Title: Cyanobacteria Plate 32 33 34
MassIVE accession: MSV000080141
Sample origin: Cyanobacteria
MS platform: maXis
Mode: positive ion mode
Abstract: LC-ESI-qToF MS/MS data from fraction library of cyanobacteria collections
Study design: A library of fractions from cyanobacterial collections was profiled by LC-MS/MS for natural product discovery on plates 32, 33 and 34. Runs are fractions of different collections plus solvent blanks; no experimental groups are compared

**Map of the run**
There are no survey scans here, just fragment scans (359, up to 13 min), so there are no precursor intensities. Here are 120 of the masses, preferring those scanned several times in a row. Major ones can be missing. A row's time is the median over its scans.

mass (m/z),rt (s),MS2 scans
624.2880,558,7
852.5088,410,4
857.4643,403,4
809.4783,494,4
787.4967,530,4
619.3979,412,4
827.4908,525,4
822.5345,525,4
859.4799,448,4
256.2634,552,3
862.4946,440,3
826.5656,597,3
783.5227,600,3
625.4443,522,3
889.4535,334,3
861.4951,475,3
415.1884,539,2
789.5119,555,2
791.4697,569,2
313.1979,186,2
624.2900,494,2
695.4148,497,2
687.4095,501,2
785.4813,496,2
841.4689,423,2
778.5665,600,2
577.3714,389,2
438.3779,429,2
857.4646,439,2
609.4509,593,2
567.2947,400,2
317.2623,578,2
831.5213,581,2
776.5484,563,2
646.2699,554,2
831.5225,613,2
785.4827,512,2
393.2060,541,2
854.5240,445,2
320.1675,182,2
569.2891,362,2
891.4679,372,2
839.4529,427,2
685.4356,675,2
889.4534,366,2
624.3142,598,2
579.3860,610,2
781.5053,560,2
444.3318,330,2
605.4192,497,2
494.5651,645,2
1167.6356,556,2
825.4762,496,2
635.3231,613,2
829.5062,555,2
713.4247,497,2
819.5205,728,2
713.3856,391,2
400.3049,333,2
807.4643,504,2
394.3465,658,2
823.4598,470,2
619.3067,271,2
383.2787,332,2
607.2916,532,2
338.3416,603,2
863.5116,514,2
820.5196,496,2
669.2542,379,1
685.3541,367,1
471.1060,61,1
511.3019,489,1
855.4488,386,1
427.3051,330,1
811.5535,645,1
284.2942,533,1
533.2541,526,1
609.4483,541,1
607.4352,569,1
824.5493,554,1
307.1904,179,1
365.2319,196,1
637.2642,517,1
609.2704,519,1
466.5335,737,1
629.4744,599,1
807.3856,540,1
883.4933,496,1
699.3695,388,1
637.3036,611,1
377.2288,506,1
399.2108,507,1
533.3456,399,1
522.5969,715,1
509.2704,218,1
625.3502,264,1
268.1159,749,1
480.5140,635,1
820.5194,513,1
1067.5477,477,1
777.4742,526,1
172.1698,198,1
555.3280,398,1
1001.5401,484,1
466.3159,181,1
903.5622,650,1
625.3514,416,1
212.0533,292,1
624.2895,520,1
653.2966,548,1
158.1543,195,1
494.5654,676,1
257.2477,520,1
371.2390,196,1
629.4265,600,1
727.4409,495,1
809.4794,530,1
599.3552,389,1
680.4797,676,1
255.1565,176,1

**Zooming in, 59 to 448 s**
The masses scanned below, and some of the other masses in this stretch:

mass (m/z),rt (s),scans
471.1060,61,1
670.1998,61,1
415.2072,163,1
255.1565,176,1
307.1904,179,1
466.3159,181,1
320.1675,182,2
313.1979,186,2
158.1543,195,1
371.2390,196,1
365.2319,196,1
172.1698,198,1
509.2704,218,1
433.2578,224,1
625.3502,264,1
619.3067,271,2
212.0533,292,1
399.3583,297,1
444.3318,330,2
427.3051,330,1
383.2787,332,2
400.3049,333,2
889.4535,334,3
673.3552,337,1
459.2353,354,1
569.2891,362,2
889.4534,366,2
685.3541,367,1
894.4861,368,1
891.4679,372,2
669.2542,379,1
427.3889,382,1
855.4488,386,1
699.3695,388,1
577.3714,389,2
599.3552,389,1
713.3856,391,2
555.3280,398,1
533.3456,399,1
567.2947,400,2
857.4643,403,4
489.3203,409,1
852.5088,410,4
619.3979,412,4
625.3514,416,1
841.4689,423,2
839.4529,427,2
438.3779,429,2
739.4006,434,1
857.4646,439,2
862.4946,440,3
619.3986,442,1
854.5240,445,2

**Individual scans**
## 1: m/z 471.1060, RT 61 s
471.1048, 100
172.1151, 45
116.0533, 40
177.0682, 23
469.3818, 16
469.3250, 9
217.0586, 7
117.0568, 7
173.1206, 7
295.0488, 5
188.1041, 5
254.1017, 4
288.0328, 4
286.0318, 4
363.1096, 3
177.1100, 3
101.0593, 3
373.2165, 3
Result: Tentative formulas, best first: C19H23N2O10S+, score 0.09. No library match.

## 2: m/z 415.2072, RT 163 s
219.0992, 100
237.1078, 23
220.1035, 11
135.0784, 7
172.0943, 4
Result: The ion is C22H32NaO6+. (p = 0.98).
Fragment ions: m/z 219.0992 C11H16NaO3+ (loss of C11H16O3); m/z 135.0784 C7H12NaO+

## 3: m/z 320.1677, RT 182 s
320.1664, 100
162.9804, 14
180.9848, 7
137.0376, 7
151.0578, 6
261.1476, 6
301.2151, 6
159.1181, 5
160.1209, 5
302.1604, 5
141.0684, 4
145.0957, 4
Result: Best ion formula, uncertain: C18H26NO2S+. A better scan would help confirm this.

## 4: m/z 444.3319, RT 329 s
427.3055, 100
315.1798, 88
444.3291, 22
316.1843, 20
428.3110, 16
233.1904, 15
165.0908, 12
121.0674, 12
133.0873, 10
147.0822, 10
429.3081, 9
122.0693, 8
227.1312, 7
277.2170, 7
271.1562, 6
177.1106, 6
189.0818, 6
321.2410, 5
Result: Likely CC(C)(C)CC(C)(C)c1ccc(OCCOCCOCCOCCOCCO)cc1 (C24H42O6, [M+NH4]+). (p = 0.74). Class: Benzene and substituted derivatives.
Fragment ions: m/z 444.3291 precursor; m/z 427.3055 C24H43O6+ (loss of NH3); m/z 315.1798 C16H27O6+ (*c1ccc(OCCOCCOCCOCCOCCO)cc1); m/z 233.1904 C16H25O+ (*CCOc1ccc(C(C)(C)CC(C)(C)C)cc1); m/z 165.0908 C10H13O2+
Structure candidates for C24H42O6 [M+NH4]+, most likely first: CC(C)(C)CC(C)(C)c1ccc(OCCOCCOCCOCCOCCO)cc1, p=0.74; CCCCCC(C)(C)c1ccc(OCCOCCOCCOCCOCCO)cc1, p=0.05; other, p=0.21

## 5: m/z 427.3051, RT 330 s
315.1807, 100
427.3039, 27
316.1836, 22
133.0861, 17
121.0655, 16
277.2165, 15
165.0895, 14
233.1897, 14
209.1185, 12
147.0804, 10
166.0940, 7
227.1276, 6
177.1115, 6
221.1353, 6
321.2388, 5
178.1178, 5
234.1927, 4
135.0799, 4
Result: Appears at about the same time as scan 4, and the two masses fit one molecule, C24H42O6, as [M+NH4]+ there and [M+H]+ here. Likely CC(C)(C)CC(C)(C)c1ccc(OCCOCCOCCOCCOCCO)cc1 (C24H42O6, [M+H]+). (p = 0.73).
Fragment ions: m/z 427.3039 precursor; m/z 315.1807 C16H27O6+ (*c1ccc(OCCOCCOCCOCCOCCO)cc1); m/z 277.2165 C18H29O2+ (*CCOCCOc1ccc(C(C)(C)CC(C)(C)C)cc1); m/z 233.1897 C16H25O+ (*CCOc1ccc(C(C)(C)CC(C)(C)C)cc1); m/z 227.1276 C12H19O4+; m/z 209.1185 C12H17O3+; m/z 147.0804 C10H11O+; m/z 135.0799 C9H11O+; m/z 121.0655 C8H9O+
Structure candidates for C24H42O6 [M+H]+, most likely first: CC(C)(C)CC(C)(C)c1ccc(OCCOCCOCCOCCOCCO)cc1, p=0.73; other, p=0.27

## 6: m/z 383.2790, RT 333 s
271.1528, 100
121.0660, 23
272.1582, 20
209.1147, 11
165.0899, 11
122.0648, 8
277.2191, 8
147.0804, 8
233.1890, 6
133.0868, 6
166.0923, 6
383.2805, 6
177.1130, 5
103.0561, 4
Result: [M+H]+ of C22H38O5; best candidate, uncertain: Triton X-45(n=4), CC(C)(C)CC(C)(C)c1ccc(OCCOCCOCCOCCO)cc1. (p = 0.70).
Fragment ions: m/z 383.2805 precursor; m/z 271.1528 C14H23O5+ (loss of C8H16); m/z 233.1890 C16H25O+ (loss of C6H14O4); m/z 165.0899 C10H13O2+; m/z 147.0804 C10H11O+
Structure candidates for C22H38O5 [M+H]+, most likely first: Triton X-45(n=4), CC(C)(C)CC(C)(C)c1ccc(OCCOCCOCCOCCO)cc1, p=0.70; CCCCCC(C)(C)c1ccc(OCCOCCOCCOCCO)cc1, p=0.04; other, p=0.26

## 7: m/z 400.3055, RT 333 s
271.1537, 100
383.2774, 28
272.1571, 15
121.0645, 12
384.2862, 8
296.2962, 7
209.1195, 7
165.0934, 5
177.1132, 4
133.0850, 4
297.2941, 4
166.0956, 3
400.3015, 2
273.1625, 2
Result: Elutes with scan 6, and together they fit one molecule, C22H38O5, as [M+H]+ there and [M+NH4]+ here. [M+NH4]+ of C22H38O5; best candidate, uncertain: Triton X-45(n=4), CC(C)(C)CC(C)(C)c1ccc(OCCOCCOCCOCCO)cc1. (p = 0.66).
Fragment ions: m/z 400.3015 precursor; m/z 383.2774 C22H39O5+ (loss of NH3); m/z 296.2962 C19H38NO+ (loss of C3H4O4); m/z 271.1537 C14H23O5+ (loss of C8H19N); m/z 121.0645 C8H9O+
Structure candidates for C22H38O5 [M+NH4]+, most likely first: Triton X-45(n=4), CC(C)(C)CC(C)(C)c1ccc(OCCOCCOCCOCCO)cc1, p=0.66; CCCCCC(C)(C)c1ccc(OCCOCCOCCOCCO)cc1, p=0.03; other, p=0.31

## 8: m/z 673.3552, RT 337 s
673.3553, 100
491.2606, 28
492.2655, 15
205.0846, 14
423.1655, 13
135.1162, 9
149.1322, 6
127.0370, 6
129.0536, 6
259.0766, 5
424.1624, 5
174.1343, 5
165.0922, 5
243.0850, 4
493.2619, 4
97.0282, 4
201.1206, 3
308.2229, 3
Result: By mass alone: 174.1343 C6H16N5O+, 149.1322 C11H17+, 135.1162 C10H15+. No confident formula. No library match.

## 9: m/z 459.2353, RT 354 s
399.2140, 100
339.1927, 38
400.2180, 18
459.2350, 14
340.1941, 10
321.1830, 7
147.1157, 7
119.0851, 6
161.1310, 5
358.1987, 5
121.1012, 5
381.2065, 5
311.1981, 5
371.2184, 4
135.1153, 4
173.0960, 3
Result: Likely formula C24H36O7 ([M+Na]+, ion C24H36NaO7+). (p = 0.95).
Fragment ions: m/z 459.2350 precursor; m/z 399.2140 C22H32NaO5+ (loss of C2H4O2); m/z 381.2065 C24H29O4+; m/z 339.1927 C20H28NaO3+ (loss of C4H8O4); m/z 311.1981 C19H28NaO2+ (loss of C5H8O5); m/z 147.1157 C11H15+; m/z 121.1012 C9H13+; m/z 119.0851 C9H11+

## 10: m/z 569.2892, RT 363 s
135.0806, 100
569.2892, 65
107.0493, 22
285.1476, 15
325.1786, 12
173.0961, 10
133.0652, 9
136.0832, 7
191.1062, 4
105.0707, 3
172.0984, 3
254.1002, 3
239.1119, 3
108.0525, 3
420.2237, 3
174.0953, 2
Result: [M+H]+ of C36H40O6; a weak lead is CC(C)(c1ccc(O)cc1)c1ccc(OCC(O)COc2ccc(C(C)(C)c3ccc(OCC4CO4)cc3)cc2)cc1 or something close to it. (p = 0.51). Class: Benzene and substituted derivatives.
Fragment ions: m/z 569.2892 precursor; m/z 325.1786 C21H25O3+; m/z 285.1476 C18H21O3+; m/z 173.0961 C12H13O+; m/z 135.0806 C9H11O+; m/z 133.0652 C9H9O+; m/z 107.0493 C7H7O+

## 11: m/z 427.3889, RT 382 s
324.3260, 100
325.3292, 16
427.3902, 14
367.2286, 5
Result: The ion is C25H51N2O3+. (p = 0.98).
Fragment ions: m/z 427.3902 precursor; m/z 324.3260 C21H42NO+ (loss of C4H9NO2)
Structure candidates for C25H50N2O3 [M+H]+, most likely first: carboxymethyl-dimethyl-[3-(octadecanoylamino)propyl]azanium, CCCCCCCCCCCCCCCCCC(=O)NCCC[N+](C)(C)CC(=O)[O-], p=0.17; other, p=0.83

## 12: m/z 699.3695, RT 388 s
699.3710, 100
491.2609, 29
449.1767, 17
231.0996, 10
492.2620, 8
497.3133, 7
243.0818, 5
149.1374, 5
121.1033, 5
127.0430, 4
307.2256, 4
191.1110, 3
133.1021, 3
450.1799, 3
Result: Best formula C37H44F2N10O2 as [M+H]+; not identified further.
Fragment ions: m/z 699.3710 precursor; m/z 121.1033 C6H14FO+

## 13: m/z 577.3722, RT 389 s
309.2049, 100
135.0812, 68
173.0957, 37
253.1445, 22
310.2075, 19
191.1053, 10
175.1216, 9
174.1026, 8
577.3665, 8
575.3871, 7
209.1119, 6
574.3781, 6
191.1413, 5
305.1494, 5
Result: Likely formula C33H52O8 ([M+H]+, ion C33H53O8+). (p = 0.75).
Fragment ions: m/z 577.3665 precursor; m/z 309.2049 C18H29O4+; m/z 253.1445 C14H21O4+; m/z 191.1053 C12H15O2+; m/z 173.0957 C12H13O+; m/z 135.0812 C9H11O+
Structure candidates for C33H52O8 [M+H]+, most likely first: CCCCOCCOCC(O)COc1ccc(C(C)(C)c2ccc(OCC(O)COCCOCCCC)cc2)cc1 (in silico), p=0.17; other, p=0.83

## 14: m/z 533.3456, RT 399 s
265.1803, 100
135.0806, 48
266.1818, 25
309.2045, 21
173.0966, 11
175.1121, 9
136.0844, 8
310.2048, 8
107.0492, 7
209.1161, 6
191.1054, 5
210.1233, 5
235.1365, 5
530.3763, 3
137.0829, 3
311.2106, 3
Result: Likely CCCCOCCOCC(O)COc1ccc(C(C)(C)c2ccc(OCC(O)COCCCC)cc2)cc1 (C31H48O7, [M+H]+). (p = 0.71).
Fragment ions: m/z 309.2045 C18H29O4+ (*C(C)(C)c1ccc(OCC(O)COCCOCCCC)cc1); m/z 265.1803 C16H25O3+ (*C(C)(C)c1ccc(OCC(O)COCCCC)cc1); m/z 209.1161 C12H17O3+; m/z 191.1054 C12H15O2+; m/z 175.1121 C12H15O+; m/z 173.0966 C12H13O+; m/z 135.0806 C9H11O+; m/z 107.0492 C7H7O+
Structure candidates for C31H48O7 [M+H]+, most likely first: CCCCOCCOCC(O)COc1ccc(C(C)(C)c2ccc(OCC(O)COCCCC)cc2)cc1, p=0.71; other, p=0.29

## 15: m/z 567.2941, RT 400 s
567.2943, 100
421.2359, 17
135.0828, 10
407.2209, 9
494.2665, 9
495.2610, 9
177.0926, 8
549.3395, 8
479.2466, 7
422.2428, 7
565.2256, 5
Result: Likely formula C34H38N4O4 ([M+H]+, ion C34H39N4O4+). A better scan would help confirm this. (p = 0.76).
Fragment ions: m/z 567.2943 precursor; m/z 495.2610 C32H35N2O3+ (loss of C2H4N2O); m/z 494.2665 C33H36NO3+ (loss of CH3N3O); m/z 479.2466 C30H31N4O2+ (loss of C4H8O2); m/z 422.2428 C25H32N3O3+ (loss of C9H7NO)

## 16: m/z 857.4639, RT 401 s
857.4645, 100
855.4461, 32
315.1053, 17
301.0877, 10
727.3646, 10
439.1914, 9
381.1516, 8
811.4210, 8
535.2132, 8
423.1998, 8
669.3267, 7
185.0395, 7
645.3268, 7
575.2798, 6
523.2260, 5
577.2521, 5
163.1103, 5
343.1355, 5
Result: Precursor loses C2H6O to 811.4210. No confident formula. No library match.

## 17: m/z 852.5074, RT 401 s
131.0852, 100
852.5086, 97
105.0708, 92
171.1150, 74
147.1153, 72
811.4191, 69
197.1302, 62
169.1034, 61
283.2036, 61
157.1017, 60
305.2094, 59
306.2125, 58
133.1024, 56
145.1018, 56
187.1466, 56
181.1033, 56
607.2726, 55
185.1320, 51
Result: Best ion formula, uncertain: C45H74NO14+. A better scan would help confirm this. (p = 0.70).
Fragment ions: m/z 852.5086 precursor; m/z 607.2726 C31H43O12+; m/z 305.2094 C19H29O3+; m/z 283.2036 C20H27O+; m/z 185.1320 C14H17+; m/z 157.1017 C12H13+; m/z 145.1018 C11H13+; m/z 131.0852 C10H11+; m/z 105.0708 C8H9+

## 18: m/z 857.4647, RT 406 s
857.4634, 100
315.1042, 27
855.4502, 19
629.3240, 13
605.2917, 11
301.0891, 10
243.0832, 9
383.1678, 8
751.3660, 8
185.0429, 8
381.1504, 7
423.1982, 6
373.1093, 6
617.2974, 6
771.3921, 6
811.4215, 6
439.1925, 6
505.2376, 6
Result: Best ion formula, uncertain: C45H70NaO14+. This ion alone may not settle the call. (p = 0.81).
Fragment ions: m/z 857.4634 precursor; m/z 811.4215 C43H64NaO13+ (loss of C2H6O); m/z 617.2974 C33H45O11+; m/z 505.2376 C25H38NaO9+; m/z 315.1042 C12H20NaO8+; m/z 301.0891 C11H18NaO8+; m/z 243.0832 C9H16NaO6+; m/z 185.0429 C6H10NaO5+

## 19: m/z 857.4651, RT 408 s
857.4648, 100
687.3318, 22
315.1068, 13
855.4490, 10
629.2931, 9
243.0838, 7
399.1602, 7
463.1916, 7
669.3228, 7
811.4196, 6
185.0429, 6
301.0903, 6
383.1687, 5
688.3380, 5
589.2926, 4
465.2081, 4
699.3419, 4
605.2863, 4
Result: Best ion formula, uncertain: C45H70NaO14+. This ion alone may not settle the call. (p = 0.78).
Fragment ions: m/z 857.4648 precursor; m/z 811.4196 C43H64NaO13+ (loss of C2H6O); m/z 687.3318 C35H52NaO12+ (loss of C10H18O2); m/z 669.3228 C35H50NaO11+ (loss of C10H20O3); m/z 243.0838 C9H16NaO6+; m/z 185.0429 C6H10NaO5+

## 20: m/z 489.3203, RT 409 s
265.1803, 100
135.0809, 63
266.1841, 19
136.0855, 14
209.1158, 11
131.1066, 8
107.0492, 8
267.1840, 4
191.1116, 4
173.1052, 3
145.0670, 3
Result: The ion is C29H45O6+. (p = 0.99).
Fragment ions: m/z 265.1803 C16H25O3+; m/z 209.1158 C12H17O3+; m/z 135.0809 C9H11O+; m/z 131.1066 C7H15O2+; m/z 107.0492 C7H7O+

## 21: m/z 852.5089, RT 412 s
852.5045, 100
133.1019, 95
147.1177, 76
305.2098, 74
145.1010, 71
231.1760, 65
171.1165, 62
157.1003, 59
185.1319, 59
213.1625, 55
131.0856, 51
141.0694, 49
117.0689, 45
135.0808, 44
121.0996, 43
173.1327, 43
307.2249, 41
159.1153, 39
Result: Best ion formula, uncertain: C45H74NO14+. (p = 0.80).
Fragment ions: m/z 852.5045 precursor; m/z 307.2249 C19H31O3+; m/z 305.2098 C19H29O3+; m/z 213.1625 C16H21+; m/z 185.1319 C14H17+; m/z 173.1327 C13H17+; m/z 171.1165 C13H15+; m/z 157.1003 C12H13+; m/z 147.1177 C11H15+; m/z 145.1010 C11H13+; m/z 141.0694 C11H9+; m/z 135.0808 C9H11O+; m/z 133.1019 C10H13+; m/z 131.0856 C10H11+; m/z 117.0689 C9H9+

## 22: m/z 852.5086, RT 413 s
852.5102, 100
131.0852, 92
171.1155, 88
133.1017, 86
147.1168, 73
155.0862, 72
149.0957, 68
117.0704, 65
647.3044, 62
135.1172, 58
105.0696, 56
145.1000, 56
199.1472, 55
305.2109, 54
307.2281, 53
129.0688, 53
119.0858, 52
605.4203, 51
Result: Best ion formula, uncertain: C45H74NO14+. A better scan would help confirm this. (p = 0.79).
Fragment ions: m/z 852.5102 precursor; m/z 307.2281 C19H31O3+; m/z 305.2109 C19H29O3+; m/z 199.1472 C15H19+; m/z 155.0862 C12H11+; m/z 149.0957 C10H13O+; m/z 147.1168 C11H15+; m/z 145.1000 C11H13+; m/z 135.1172 C10H15+; m/z 133.1017 C10H13+; m/z 131.0852 C10H11+; m/z 129.0688 C10H9+; m/z 119.0858 C9H11+; m/z 117.0704 C9H9+; m/z 105.0696 C8H9+

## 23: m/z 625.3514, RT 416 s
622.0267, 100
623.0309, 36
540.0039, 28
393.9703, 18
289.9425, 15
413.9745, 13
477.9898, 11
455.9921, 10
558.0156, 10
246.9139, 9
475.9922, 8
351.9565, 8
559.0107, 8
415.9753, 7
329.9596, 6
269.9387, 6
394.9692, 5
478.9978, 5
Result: Best ion formula, uncertain: C33H54O9P+. A better scan would help confirm this. Some main peaks are unassigned, so the spectrum may be mixed.

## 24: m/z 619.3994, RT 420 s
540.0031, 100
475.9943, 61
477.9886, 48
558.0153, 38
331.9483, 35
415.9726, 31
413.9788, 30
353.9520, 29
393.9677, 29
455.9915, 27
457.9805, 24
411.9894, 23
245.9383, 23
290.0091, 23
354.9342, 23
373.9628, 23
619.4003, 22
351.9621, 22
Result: No confident formula. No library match.

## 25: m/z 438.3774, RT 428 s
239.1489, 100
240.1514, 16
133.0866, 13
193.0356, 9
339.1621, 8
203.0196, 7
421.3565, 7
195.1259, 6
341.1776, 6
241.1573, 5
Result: Likely formula C23H48O6 ([M+NH4]+, ion C23H52NO6+). (p = 0.91).
Fragment ions: m/z 239.1489 C10H23O6+ (loss of C13H29N)
Structure candidates for C23H48O6 [M+NH4]+, most likely first: 2-[2-[2-[2-(2-tridecoxyethoxy)ethoxy]ethoxy]ethoxy]ethanol, CCCCCCCCCCCCCOCCOCCOCCOCCOCCO, p=0.16; CCCCCCCCCCCC(C)OCCOCCOCCOCCOCCO (in silico), p=0.12; other, p=0.72

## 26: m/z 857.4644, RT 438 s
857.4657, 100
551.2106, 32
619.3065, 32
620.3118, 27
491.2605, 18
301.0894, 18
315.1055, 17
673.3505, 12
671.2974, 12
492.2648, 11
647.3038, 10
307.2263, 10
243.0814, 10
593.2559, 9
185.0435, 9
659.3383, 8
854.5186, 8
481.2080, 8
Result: No confident formula. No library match.

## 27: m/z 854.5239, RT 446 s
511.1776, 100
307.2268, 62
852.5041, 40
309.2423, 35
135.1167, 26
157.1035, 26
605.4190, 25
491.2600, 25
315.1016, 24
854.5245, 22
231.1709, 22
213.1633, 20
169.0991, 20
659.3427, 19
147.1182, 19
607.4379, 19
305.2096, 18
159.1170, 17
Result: By mass alone: 159.1170 C12H15+, 135.1167 C10H15+. No confident formula. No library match.

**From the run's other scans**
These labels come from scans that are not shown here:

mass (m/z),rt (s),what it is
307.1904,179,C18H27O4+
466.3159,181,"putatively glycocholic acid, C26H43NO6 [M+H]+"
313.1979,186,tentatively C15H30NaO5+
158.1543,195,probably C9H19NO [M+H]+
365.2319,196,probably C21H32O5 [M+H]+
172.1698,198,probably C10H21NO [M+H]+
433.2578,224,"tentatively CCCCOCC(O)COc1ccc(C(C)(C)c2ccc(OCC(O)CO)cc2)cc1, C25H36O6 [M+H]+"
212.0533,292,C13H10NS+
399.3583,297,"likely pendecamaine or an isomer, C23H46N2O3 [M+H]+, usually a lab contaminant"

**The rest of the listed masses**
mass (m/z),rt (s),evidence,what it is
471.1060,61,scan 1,unknown
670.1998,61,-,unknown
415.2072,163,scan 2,C22H32NaO6+
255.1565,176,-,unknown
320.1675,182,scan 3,tentatively C18H26NO2S+
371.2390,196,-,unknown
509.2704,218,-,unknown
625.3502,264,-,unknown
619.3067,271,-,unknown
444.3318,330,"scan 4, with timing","probably [M+NH4]+ of the molecule that gives 427.3051 (likely CC(C)(C)CC(C)(C)c1ccc(OCCOCCOCCOCCOCCO)cc1), usually a lab contaminant"
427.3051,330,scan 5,"likely CC(C)(C)CC(C)(C)c1ccc(OCCOCCOCCOCCOCCO)cc1, C24H42O6 [M+H]+, usually a lab contaminant"
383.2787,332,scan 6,"tentatively Triton X-45(n=4), C22H38O5 [M+H]+, usually a lab contaminant"
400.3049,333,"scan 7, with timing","probably [M+NH4]+ of the molecule that gives 383.2787 (tentatively Triton X-45(n=4)), usually a lab contaminant"
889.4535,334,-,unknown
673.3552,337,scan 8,unknown
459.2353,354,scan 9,probably C24H36O7 [M+Na]+
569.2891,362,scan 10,"tentatively CC(C)(c1ccc(O)cc1)c1ccc(OCC(O)COc2ccc(C(C)(C)c3ccc(OCC4CO4)cc3)cc2)cc1 or an isomer, C36H40O6 [M+H]+, usually a lab contaminant"
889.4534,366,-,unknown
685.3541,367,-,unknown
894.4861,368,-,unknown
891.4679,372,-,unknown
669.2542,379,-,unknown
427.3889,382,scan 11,C25H51N2O3+
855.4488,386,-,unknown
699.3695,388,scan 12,probably C37H44F2N10O2 [M+H]+
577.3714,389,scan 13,probably C33H52O8 [M+H]+
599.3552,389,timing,probably [M+Na]+ of the molecule that gives 577.3714 (C33H52O8)
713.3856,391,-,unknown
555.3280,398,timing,"probably [M+Na]+ of the molecule that gives 533.3456 (C31H48O7), usually a lab contaminant"
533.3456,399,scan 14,"likely CCCCOCCOCC(O)COc1ccc(C(C)(C)c2ccc(OCC(O)COCCCC)cc2)cc1, C31H48O7 [M+H]+, usually a lab contaminant"
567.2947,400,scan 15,probably C34H38N4O4 [M+H]+
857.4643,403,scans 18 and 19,tentatively C45H70NaO14+
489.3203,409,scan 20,C29H45O6+
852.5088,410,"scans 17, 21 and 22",tentatively C45H74NO14+
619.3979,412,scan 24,unknown
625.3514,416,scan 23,tentatively C33H54O9P+ (the spectrum may be mixed)
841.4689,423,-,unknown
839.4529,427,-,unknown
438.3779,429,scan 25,probably C23H48O6 [M+NH4]+
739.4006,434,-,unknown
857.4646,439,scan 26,unknown
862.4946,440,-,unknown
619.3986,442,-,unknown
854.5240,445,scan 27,unknown

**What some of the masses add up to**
- At 330 s, 2 masses probably come from one molecule, likely CC(C)(C)CC(C)(C)c1ccc(OCCOCCOCCOCCOCCO)cc1 (C24H42O6), usually a lab contaminant: 427.3051 [M+H]+ and 444.3318 [M+NH4]+.
- At 332 s, 2 masses probably come from one molecule, tentatively Triton X-45(n=4) (C22H38O5), usually a lab contaminant: 383.2787 [M+H]+ and 400.3049 [M+NH4]+.
- At 389 s, 2 masses probably come from one molecule, C33H52O8: 577.3714 [M+H]+ and 599.3552 [M+Na]+.
- At 399 s, 2 masses probably come from one molecule, likely CCCCOCCOCC(O)COc1ccc(C(C)(C)c2ccc(OCC(O)COCCCC)cc2)cc1 (C31H48O7), usually a lab contaminant: 533.3456 [M+H]+ and 555.3280 [M+Na]+.